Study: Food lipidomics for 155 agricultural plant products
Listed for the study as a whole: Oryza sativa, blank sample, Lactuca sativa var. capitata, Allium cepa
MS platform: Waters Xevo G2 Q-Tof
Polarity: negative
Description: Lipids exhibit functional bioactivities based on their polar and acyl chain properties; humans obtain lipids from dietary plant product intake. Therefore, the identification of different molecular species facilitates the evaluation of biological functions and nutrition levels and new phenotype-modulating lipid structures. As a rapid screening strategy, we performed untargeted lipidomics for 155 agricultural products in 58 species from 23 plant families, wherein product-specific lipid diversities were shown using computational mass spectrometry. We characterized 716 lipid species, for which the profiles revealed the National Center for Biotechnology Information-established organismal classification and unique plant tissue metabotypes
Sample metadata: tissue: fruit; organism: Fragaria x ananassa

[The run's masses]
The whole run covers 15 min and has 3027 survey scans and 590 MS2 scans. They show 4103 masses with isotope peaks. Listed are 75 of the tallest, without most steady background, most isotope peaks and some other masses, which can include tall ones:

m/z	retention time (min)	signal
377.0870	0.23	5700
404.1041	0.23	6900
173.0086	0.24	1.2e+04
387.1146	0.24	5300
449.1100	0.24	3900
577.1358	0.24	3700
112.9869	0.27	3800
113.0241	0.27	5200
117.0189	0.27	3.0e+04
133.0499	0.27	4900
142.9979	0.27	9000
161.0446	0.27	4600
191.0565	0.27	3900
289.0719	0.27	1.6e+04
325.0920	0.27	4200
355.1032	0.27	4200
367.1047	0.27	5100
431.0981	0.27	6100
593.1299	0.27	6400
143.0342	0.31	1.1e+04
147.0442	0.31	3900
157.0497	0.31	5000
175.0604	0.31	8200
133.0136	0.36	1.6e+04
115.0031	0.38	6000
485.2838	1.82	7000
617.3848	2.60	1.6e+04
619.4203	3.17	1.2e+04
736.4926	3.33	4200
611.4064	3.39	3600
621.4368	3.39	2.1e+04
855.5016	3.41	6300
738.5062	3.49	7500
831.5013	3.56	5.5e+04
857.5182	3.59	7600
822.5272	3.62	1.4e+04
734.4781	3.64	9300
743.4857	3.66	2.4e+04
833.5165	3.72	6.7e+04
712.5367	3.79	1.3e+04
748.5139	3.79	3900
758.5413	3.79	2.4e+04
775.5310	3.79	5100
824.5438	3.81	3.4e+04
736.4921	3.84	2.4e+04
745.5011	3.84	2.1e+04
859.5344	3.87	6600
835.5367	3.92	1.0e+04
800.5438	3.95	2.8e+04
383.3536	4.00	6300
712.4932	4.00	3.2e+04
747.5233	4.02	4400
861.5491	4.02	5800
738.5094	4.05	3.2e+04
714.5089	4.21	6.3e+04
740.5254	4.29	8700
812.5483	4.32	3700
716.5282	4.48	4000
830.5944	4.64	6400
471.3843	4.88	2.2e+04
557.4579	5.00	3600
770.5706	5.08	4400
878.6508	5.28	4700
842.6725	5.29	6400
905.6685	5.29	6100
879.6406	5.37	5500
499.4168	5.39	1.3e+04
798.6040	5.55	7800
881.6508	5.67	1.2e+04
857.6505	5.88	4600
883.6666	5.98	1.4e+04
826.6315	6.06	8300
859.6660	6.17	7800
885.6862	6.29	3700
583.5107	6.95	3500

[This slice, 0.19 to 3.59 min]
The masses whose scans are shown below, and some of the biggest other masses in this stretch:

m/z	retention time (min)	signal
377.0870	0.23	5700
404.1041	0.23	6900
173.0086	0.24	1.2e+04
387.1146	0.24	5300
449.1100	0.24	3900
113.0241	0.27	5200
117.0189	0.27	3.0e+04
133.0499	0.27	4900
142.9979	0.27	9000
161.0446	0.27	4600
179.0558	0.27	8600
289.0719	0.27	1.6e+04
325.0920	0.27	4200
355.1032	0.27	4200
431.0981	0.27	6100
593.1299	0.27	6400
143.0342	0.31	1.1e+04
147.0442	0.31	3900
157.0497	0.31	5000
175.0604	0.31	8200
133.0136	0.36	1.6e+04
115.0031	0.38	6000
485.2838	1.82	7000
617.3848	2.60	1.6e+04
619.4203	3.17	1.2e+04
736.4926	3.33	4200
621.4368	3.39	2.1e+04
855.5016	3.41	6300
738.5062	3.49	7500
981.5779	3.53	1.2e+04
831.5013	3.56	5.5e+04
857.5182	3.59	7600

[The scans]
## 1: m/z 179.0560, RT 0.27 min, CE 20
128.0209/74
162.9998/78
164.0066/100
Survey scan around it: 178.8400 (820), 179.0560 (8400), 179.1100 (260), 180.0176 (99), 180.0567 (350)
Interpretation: Ion formula probably C6H11O6-. Some main peaks are unassigned, so the spectrum may be mixed.

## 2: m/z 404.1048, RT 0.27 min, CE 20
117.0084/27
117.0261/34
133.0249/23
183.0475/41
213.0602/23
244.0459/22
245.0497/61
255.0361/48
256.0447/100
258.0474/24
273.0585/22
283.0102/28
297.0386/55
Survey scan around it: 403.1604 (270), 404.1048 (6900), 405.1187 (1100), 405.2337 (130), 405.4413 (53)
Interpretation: Best formula C20H18F3N3OS as [M-H]-; not identified further.
Peaks:
117.0261: C4H3F2N2-
133.0249: C4H6FN2S-
273.0585: C13H12F3OS- loss of C7H5N3

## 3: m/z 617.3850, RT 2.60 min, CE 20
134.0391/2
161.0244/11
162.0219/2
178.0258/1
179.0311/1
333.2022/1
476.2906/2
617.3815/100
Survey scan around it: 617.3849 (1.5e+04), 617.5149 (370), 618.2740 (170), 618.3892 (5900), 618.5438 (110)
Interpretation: Tentatively 3beta-O-cis-caffeoylbetulinic acid, C=C(C)C1CCC2(C(=O)O)CCC3(C)C(CCC4C5(C)CCC(OC(=O)C=Cc6ccc(O)c(O)c6)C(C)(C)C5CCC43C)C12 or a related isomer (C39H54O6, [M-H]-). Estimated probability 0.68.
Ranked candidates for C39H54O6 [M-H]-:
3beta-O-cis-caffeoylbetulinic acid, C=C(C)C1CCC2(C(=O)O)CCC3(C)C(CCC4C5(C)CCC(OC(=O)C=Cc6ccc(O)c(O)c6)C(C)(C)C5CCC43C)C12 0.10
3-O-Caffeoyloleanolic acid, CC1(C)CCC2(C(=O)O)CCC3(C)C(=CCC4C5(C)CCC(OC(=O)C=Cc6ccc(O)c(O)c6)C(C)(C)C5CCC43C)C2C1 0.06
C=C(C)C1CCC2(C)CCC3(C)C(CCC4(O)C5(C)CCC(OC(=O)C=Cc6ccc(O)c(O)c6)C(C)(C)C5CC(=O)C34C)C12 0.04
other 0.80
Peaks:
161.0244: C9H5O3-
617.3815: precursor

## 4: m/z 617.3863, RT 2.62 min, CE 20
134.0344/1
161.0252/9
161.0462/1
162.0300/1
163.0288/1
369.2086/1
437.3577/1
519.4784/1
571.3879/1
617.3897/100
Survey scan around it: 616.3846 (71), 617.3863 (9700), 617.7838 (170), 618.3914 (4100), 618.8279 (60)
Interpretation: The ion is C39H53O6-. Estimated probability 0.99.
Peaks:
161.0252: C9H5O3-
161.0462: C6H9O5-
369.2086: C23H29O4-
617.3897: precursor

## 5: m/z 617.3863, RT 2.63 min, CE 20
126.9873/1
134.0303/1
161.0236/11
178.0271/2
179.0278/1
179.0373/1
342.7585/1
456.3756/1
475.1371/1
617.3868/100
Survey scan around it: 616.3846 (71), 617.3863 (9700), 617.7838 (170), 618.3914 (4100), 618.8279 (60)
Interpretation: The ion is C39H53O6-. Estimated probability 0.92.
Peaks:
161.0236: C9H5O3-
617.3868: precursor

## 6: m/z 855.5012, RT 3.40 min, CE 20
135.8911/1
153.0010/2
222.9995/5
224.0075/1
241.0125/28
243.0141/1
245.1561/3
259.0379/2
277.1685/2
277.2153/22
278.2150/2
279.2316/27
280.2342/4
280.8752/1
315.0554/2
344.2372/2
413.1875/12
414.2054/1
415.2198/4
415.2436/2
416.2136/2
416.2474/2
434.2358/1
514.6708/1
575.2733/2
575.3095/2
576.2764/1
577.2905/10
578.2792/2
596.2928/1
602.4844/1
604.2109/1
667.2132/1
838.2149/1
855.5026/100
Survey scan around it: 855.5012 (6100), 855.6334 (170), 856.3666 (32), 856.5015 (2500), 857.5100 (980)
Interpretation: Fragments are those of a phosphatidylinositol. Mass fits PI 18:2_18:3, C45H77O13P, as [M-H]-.
Peaks:
222.9995: C6H8O7P-
245.1561: C16H21O2-
277.2153: C18H29O2-
279.2316: C18H31O2-
855.5026: precursor

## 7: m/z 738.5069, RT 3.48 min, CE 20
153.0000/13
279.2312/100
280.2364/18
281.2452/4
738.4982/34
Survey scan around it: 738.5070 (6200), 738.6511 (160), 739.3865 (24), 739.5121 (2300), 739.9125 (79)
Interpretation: Ion C41H73NO8P-, likely [M-H]- of C41H74NO8P; structure open. Estimated probability 0.99.
Peaks:
279.2312: C18H31O2-

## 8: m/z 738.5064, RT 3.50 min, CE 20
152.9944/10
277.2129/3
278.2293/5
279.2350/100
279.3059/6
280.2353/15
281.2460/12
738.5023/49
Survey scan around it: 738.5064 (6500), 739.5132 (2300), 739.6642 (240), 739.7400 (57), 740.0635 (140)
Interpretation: Ion C41H73NO8P-, likely [M-H]- of C41H74NO8P; structure open. Estimated probability 0.98.
Peaks:
152.9944: C3H6O5P-
279.2350: C18H31O2-
279.3059: C20H39-
281.2460: C18H33O2-
738.5023: precursor

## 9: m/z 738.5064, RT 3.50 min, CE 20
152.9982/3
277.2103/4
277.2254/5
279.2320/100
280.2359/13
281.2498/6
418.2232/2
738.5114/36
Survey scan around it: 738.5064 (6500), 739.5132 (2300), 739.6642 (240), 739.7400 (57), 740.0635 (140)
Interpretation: Ion C41H73NO8P-, likely [M-H]- of C41H74NO8P; structure open. Estimated probability 0.97.
Peaks:
279.2320: C18H31O2-
281.2498: C18H33O2-
738.5114: precursor

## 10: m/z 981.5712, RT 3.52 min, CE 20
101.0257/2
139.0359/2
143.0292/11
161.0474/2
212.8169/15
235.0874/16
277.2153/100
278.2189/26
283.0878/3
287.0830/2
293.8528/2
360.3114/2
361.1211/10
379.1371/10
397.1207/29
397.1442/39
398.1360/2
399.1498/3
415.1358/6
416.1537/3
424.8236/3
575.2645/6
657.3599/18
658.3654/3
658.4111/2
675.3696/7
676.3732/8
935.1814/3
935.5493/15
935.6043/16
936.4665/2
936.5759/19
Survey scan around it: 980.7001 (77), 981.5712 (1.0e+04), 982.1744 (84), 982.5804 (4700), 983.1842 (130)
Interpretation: Likely the lipid PI 42:7 (C51H85O13P, [M+HCOO]-). Estimated probability 0.76.
Peaks:
277.2153: C18H29O2-
575.2645: C27H44O11P-

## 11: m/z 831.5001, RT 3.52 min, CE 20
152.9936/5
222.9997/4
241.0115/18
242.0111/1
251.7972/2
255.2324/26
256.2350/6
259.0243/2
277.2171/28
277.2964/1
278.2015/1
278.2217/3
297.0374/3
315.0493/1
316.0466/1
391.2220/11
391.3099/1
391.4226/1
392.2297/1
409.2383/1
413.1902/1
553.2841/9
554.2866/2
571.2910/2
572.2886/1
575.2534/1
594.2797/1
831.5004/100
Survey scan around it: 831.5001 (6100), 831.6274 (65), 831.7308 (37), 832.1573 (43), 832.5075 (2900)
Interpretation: Level 3: PI 16:0_18:3 | C43H77O13P | [M-H]-.
Peaks:
222.9997: C6H8O7P-
241.0115: C6H10O8P-
255.2324: C16H31O2-
277.2171: C18H29O2-
297.0374: C9H14O9P-
571.2910: C25H48O12P-
831.5004: precursor

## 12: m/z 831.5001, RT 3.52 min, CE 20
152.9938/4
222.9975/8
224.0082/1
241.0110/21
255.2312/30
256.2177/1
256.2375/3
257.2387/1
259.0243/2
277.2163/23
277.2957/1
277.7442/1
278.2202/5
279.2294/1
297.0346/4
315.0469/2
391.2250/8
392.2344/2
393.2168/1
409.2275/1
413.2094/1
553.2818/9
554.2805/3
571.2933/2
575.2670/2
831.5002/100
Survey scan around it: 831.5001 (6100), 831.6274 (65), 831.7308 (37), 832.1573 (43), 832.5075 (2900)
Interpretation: PI 16:0_18:3, C43H77O13P, [M-H]-; phosphatidylinositol by its class-specific fragments.
Peaks:
241.0110: C6H10O8P-
255.2312: C16H31O2-
277.2163: C18H29O2-
571.2933: C25H48O12P-
831.5002: precursor

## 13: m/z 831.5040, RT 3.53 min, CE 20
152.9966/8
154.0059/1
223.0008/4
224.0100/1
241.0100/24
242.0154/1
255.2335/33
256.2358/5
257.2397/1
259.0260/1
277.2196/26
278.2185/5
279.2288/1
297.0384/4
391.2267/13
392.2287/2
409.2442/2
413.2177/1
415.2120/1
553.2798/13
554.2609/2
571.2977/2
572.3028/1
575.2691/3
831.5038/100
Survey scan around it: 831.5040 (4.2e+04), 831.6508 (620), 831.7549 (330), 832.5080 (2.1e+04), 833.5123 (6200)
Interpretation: PI 16:0_18:3, C43H77O13P, [M-H]-; phosphatidylinositol by its class-specific fragments. Chain lengths come from the fragments; sn-positions and double-bond positions are open.
Peaks:
152.9966: C3H6O5P-
223.0008: C6H8O7P-
241.0100: C6H10O8P-
255.2335: C16H31O2-
409.2442: C19H37O9-
413.2177: C21H33O8-
553.2798: C25H46O11P-
831.5038: precursor

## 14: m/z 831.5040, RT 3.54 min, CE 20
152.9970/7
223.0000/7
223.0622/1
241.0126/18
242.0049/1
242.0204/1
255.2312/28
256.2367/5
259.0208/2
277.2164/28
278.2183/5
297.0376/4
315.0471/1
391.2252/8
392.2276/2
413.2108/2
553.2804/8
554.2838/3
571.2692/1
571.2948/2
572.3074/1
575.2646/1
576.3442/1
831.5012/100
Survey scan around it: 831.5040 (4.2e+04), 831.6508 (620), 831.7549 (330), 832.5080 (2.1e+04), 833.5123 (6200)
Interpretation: [M-H]- of PI 16:0_18:3, C43H77O13P (rule-based lipid annotation).
Peaks:
152.9970: C3H6O5P-
223.0000: C6H8O7P-
255.2312: C16H31O2-
277.2164: C18H29O2-
553.2804: C25H46O11P-
575.2646: C27H44O11P-
831.5012: precursor

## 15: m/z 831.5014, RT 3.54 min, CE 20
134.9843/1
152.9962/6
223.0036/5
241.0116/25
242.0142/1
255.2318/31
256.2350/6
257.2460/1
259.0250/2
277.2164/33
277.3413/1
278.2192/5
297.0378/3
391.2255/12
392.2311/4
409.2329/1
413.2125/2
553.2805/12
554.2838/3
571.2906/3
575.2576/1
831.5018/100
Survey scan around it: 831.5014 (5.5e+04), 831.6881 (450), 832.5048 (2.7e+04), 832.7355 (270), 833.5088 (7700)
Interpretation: [M-H]- of PI 16:0_18:3, C43H77O13P (rule-based lipid annotation).
Peaks:
152.9962: C3H6O5P-
241.0116: C6H10O8P-
255.2318: C16H31O2-
259.0250: C13H7O6-
277.2164: C18H29O2-
553.2805: C25H46O11P-
571.2906: C25H48O12P-
575.2576: C27H44O11P-
831.5018: precursor

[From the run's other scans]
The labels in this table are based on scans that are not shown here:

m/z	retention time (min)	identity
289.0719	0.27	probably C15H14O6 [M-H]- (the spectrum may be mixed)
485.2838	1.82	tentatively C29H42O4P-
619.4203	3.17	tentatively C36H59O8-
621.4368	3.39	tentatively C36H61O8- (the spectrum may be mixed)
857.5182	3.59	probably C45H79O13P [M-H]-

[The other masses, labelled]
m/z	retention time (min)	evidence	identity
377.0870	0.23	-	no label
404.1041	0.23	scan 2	probably C20H18F3N3OS [M-H]-
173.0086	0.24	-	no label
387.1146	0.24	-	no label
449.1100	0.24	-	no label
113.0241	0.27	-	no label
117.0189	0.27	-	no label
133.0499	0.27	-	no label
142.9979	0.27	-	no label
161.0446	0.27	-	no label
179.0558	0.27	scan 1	tentatively C6H11O6- (the spectrum may be mixed)
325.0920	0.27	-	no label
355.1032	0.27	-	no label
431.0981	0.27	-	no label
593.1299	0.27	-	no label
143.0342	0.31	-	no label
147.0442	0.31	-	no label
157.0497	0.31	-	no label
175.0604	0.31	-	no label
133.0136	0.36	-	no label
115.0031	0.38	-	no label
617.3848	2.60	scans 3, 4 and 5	tentatively 3beta-O-cis-caffeoylbetulinic acid or an isomer, C39H54O6 [M-H]-
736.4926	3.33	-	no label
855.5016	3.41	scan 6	PI 18:2_18:3, C45H77O13P [M-H]-
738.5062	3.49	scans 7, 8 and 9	probably C41H74NO8P [M-H]-
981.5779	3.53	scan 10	likely PI 42:7, C51H85O13P [M+HCOO]-
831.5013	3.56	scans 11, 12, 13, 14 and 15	PI 16:0_18:3, C43H77O13P [M-H]-